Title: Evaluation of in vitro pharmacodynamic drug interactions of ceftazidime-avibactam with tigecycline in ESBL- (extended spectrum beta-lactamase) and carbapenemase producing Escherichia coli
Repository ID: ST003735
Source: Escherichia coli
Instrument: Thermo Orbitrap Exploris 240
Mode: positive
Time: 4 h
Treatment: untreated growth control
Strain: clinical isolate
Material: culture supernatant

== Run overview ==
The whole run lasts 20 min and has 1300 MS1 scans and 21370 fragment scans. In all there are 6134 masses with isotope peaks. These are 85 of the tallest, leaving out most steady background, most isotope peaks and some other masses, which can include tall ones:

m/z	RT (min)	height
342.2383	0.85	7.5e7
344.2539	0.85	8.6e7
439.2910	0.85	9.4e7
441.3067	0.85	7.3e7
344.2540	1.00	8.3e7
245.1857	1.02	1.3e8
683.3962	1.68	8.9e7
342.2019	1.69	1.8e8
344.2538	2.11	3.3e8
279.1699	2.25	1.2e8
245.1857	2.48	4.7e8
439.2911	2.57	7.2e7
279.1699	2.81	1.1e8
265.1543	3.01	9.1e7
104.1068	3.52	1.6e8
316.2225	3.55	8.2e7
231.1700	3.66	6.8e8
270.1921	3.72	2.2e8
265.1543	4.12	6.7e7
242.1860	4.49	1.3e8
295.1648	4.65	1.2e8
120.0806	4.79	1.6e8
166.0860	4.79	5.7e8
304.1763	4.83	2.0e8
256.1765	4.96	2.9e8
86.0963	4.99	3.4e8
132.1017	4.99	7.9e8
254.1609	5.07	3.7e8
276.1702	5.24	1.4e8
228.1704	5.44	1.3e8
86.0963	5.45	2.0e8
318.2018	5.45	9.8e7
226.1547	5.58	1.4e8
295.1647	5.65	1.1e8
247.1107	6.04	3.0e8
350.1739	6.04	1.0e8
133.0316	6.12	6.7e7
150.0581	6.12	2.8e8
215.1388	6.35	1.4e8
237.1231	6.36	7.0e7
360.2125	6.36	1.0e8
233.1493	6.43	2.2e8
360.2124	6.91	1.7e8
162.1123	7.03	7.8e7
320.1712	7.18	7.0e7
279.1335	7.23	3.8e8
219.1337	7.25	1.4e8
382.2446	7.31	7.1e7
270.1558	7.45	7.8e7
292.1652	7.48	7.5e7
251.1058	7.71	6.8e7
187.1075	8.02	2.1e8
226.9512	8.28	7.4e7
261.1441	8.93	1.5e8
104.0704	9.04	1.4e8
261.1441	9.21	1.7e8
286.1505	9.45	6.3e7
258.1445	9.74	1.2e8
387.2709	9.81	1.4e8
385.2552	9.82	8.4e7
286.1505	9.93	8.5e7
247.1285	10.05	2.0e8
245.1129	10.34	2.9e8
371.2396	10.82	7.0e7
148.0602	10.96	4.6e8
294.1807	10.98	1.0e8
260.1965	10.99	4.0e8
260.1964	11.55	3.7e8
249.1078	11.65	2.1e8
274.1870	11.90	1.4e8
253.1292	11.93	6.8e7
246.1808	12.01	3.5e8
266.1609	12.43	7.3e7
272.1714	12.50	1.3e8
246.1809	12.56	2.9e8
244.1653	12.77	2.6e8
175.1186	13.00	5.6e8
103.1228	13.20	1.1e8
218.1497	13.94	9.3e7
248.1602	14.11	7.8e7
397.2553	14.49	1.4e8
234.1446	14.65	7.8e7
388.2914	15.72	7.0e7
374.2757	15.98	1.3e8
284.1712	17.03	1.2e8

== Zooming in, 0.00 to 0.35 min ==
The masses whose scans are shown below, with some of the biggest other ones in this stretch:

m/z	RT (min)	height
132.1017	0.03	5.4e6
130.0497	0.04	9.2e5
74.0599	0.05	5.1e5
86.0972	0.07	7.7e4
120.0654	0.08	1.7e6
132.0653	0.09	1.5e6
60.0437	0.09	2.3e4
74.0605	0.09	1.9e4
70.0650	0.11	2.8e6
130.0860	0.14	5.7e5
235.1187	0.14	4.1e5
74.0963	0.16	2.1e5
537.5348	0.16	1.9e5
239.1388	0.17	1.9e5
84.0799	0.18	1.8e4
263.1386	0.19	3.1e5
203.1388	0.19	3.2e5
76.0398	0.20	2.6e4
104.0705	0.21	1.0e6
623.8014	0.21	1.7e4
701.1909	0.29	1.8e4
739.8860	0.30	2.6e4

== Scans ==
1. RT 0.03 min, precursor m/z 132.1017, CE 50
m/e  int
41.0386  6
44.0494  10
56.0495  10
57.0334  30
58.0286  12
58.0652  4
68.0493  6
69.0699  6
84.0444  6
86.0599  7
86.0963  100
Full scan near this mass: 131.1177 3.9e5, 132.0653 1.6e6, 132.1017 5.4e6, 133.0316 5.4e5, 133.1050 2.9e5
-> Likely Leucine, CC(C)CC(N)C(=O)O or a close isomer (C6H13NO2, [M+H]+). Likely class: Carboxylic acids and derivatives.
Peak assignments: 86.0963: C5H12N+ (loss of CH2O2); 86.0599: C4H8NO+ (loss of C2H6O); 84.0444: C4H6NO+; 69.0699: C5H9+ (loss of CH5NO2); 68.0493: C4H6N+; 58.0652: C3H8N+ (loss of C3H6O2); 58.0286: C2H4NO+ (loss of C4H10O); 57.0334: C3H5O+ (loss of C3H9NO); 56.0495: C3H6N+ (loss of C3H8O2); 44.0494: C2H6N+ (loss of C4H8O2); 41.0386: C3H5+ (loss of C3H9NO2)

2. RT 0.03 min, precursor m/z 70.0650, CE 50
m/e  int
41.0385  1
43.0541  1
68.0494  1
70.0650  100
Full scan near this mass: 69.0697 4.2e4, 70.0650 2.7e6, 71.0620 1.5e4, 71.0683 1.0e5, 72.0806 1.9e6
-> Composition C4H8N+; not identified further.
Peak assignments: 70.0650: C4H8N+ precursor; 43.0541: C3H7+ (loss of HCN); 41.0385: C3H5+ (loss of CH3N)

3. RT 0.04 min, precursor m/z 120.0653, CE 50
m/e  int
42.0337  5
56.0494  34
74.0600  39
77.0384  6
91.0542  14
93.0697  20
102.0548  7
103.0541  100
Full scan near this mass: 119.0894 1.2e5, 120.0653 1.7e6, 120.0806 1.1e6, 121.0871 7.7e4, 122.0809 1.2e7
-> Composition C4H10NO3+; not identified further.

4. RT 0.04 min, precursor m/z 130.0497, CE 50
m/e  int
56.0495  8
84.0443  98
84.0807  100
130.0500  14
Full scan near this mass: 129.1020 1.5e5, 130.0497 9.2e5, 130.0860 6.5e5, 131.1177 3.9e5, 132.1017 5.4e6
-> Composition C5H8NO3+; not identified further.

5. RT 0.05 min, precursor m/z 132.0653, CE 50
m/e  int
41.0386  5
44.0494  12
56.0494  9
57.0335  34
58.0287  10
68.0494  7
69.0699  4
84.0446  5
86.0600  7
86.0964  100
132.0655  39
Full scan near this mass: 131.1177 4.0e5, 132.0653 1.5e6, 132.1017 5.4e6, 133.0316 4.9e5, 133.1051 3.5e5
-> Composition C5H10NO3+; not identified further. Some main peaks are unassigned, so the spectrum may be mixed. The spectrum may be mixed.

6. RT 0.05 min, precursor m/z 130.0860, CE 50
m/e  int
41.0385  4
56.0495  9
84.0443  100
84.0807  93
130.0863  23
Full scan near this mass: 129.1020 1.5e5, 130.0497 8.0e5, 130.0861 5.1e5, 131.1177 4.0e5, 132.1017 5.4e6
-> [M+H]+ of C6H11NO2; best candidate, uncertain: Pipecolic acid, O=C(O)C1CCCCN1. Likely class: Carboxylic acids and derivatives. The spectrum may be mixed.
Peak assignments: 130.0863: C6H12NO2+ precursor; 84.0807: C5H10N+ (loss of CH2O2); 84.0443: C4H6NO+ (loss of C2H6O); 56.0495: C3H6N+ (loss of C3H6O2); 41.0385: C3H5+ (loss of C3H7NO2)
Structure candidates for C6H11NO2 [M+H]+, most likely first: Pipecolic acid, O=C(O)C1CCCCN1: 70%; none of these: 30%

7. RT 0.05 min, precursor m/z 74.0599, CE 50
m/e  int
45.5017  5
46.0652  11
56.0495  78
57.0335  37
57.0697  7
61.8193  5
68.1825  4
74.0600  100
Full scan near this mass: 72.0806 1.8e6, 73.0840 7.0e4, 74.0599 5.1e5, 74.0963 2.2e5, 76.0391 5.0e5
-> C3H8NO+; most likely C3H7NO as [M+H]+. No structure assigned.
Peak assignments: 74.0600: C3H8NO+ precursor; 57.0335: C3H5O+ (loss of NH3); 56.0495: C3H6N+ (loss of H2O); 46.0652: C2H8N+ (loss of CO)
Structure candidates for C3H7NO [M+H]+, most likely first: Aminoacetone, CC(=O)CN: 39%; Propanamide, CCC(N)=O: 9%; 2-aminoprop-2-en-1-ol, C=C(N)CO: 3%; none of these: 49%

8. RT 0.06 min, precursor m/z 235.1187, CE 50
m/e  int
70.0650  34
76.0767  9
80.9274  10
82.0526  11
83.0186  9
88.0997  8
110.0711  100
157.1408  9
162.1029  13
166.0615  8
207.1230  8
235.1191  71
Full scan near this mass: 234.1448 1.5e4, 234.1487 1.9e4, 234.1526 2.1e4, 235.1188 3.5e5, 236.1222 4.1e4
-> Likely Cyclo(his-pro), O=C1C(Cc2cnc[nH]2)N=C(O)C2CCCN12 (C11H14N4O2, [M+H]+). Likely class: Carboxylic acids and derivatives.
Peak assignments: 235.1191: C11H15N4O2+ precursor; 207.1230: C10H15N4O+ (loss of CO); 166.0615: C7H8N3O2+ (loss of C4H7N); 162.1029: C9H12N3+ (loss of C2H3NO2); 110.0711: C5H8N3+ histidine immonium; 70.0650: C4H8N+ pyrrolinium (proline/pyrrolidine immonium)
Structure candidates for C11H14N4O2 [M+H]+, most likely first: Cyclo(his-pro), O=C1C(Cc2cnc[nH]2)N=C(O)C2CCCN12: 84%; none of these: 16%

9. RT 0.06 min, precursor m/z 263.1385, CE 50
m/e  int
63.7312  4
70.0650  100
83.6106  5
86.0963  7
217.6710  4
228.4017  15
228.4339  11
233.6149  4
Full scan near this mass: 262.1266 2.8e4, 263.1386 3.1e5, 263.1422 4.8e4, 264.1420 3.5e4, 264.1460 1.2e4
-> C14H19N2O3+; most likely C14H18N2O3 as [M+H]+. No structure assigned.
Peak assignments: 86.0963: C5H12N+; 70.0650: C4H8N+
Structure candidates for C14H18N2O3 [M+H]+, most likely first: Prolylyphenylalanine, O=C(O)C(Cc1ccccc1)NC(=O)C1CCCN1: 30%; none of these: 70%

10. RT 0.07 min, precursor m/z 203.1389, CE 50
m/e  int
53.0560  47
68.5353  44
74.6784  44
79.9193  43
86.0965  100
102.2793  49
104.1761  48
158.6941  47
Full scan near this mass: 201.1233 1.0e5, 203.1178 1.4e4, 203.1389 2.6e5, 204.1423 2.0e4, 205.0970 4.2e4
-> C9H19N2O3+; most likely C9H18N2O3 as [M+H]+. No structure assigned. Some main peaks are unassigned, so the spectrum may be mixed.

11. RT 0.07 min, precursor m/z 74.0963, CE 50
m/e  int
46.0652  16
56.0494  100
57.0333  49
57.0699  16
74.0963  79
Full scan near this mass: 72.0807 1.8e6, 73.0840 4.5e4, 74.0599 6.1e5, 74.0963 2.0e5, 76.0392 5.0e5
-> C4H12N+; most likely C4H11N as [M+H]+. No structure assigned. The spectrum may be mixed.

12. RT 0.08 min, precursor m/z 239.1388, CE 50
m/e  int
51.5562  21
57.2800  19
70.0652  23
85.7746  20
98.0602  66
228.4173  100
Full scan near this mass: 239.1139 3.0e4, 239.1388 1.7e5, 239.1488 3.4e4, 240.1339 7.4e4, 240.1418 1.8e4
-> Composition C12H19N2O3+; not identified further. Some main peaks are unassigned, so the spectrum may be mixed.

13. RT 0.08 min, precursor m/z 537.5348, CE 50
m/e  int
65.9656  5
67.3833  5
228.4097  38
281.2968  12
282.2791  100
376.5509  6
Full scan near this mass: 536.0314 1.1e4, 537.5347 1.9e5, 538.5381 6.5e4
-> C34H69N2O2+; most likely C34H68N2O2 as [M+H]+. No structure assigned. Likely class: Fatty Acyls.
Peak assignments: 282.2791: C18H36NO+
Structure candidates for C34H68N2O2 [M+H]+, most likely first: N-[2-(hexadecanoylamino)ethyl]hexadecanamide, CCCCCCCCCCCCCCCC(=O)NCCNC(=O)CCCCCCCCCCCCCCC: 41%; 2-hexyl-N-[2-(2-hexyldecanoylamino)ethyl]decanamide, CCCCCCCCC(CCCCCC)C(=O)NCCNC(=O)C(CCCCCC)CCCCCCCC: 7%; none of these: 52%

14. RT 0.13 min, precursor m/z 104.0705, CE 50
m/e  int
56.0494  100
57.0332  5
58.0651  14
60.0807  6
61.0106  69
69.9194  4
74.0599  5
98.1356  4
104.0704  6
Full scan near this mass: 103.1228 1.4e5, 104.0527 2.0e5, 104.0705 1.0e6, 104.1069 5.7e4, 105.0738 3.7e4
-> C4H10NO2+; most likely C4H9NO2 as [M+H]+. No structure assigned.
Peak assignments: 104.0704: C4H10NO2+ precursor; 74.0599: C3H8NO+ (loss of CH2O); 60.0807: C3H10N+ (loss of CO2); 58.0651: C3H8N+ (loss of CH2O2); 57.0332: C3H5O+ (loss of CH5NO); 56.0494: C3H6N+ (loss of CH4O2)
Structure candidates for C4H9NO2 [M+H]+, most likely first: (3-aminooxetan-3-yl)methanol, NC1(CO)COC1: 11%; none of these: 89%

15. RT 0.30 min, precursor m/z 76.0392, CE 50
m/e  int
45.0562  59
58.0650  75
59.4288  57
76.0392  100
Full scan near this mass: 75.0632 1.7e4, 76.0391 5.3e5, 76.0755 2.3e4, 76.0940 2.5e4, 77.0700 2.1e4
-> Tentative composition C2H6NO2+. This scan alone may not settle the call.

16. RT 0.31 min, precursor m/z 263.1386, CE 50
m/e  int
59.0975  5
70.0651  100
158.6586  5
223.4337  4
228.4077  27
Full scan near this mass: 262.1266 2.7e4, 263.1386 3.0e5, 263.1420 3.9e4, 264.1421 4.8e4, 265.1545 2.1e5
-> C14H19N2O3+; most likely C14H18N2O3 as [M+H]+. No structure assigned. This scan alone may not settle the call.
Peak assignments: 70.0651: C4H8N+
Structure candidates for C14H18N2O3 [M+H]+, most likely first: Prolylyphenylalanine, O=C(O)C(Cc1ccccc1)NC(=O)C1CCCN1: 29%; none of these: 71%

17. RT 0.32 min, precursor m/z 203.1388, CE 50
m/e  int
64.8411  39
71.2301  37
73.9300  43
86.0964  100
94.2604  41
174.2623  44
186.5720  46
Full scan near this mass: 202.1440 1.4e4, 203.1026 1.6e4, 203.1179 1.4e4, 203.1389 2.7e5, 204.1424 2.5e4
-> Composition C9H19N2O3+; not identified further. This scan alone may not settle the call. Some main peaks are unassigned, so the spectrum may be mixed.

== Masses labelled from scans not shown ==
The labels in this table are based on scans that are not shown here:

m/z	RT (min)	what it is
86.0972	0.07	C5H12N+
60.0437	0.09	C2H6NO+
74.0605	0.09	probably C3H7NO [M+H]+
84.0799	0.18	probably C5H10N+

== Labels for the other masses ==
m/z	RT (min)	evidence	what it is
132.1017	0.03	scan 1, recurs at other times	likely Leucine or an isomer, C6H13NO2 [M+H]+ (perhaps background, or a peak's tail)
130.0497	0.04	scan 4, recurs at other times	probably C5H8NO3+ (perhaps background, or a peak's tail)
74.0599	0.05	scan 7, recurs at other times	probably C3H7NO [M+H]+ (perhaps background, or a peak's tail)
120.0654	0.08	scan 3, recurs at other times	probably C4H10NO3+ (perhaps background, or a peak's tail)
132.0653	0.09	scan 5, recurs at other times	probably C5H10NO3+ (the spectrum may be mixed) (perhaps background, or a peak's tail)
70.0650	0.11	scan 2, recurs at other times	C4H8N+ (perhaps background, or a peak's tail)
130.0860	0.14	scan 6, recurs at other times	tentatively Pipecolic acid, C6H11NO2 [M+H]+ (the spectrum may be mixed) (perhaps background, or a peak's tail)
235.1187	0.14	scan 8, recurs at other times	likely Cyclo(his-pro), C11H14N4O2 [M+H]+ (perhaps background, or a peak's tail)
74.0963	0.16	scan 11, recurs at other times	probably C4H11N [M+H]+ (the spectrum may be mixed) (perhaps background, or a peak's tail)
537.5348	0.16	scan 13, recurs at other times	probably C34H68N2O2 [M+H]+ (perhaps background, or a peak's tail)
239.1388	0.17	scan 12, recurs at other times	probably C12H19N2O3+ (the spectrum may be mixed) (perhaps background, or a peak's tail)
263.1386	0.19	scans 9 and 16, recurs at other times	probably C14H18N2O3 [M+H]+ (perhaps background, or a peak's tail)
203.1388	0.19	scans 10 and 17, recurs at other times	probably C9H18N2O3 [M+H]+ (the spectrum may be mixed) (perhaps background, or a peak's tail)
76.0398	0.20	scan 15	tentatively C2H6NO2+
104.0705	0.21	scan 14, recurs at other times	probably C4H9NO2 [M+H]+ (perhaps background, or a peak's tail)
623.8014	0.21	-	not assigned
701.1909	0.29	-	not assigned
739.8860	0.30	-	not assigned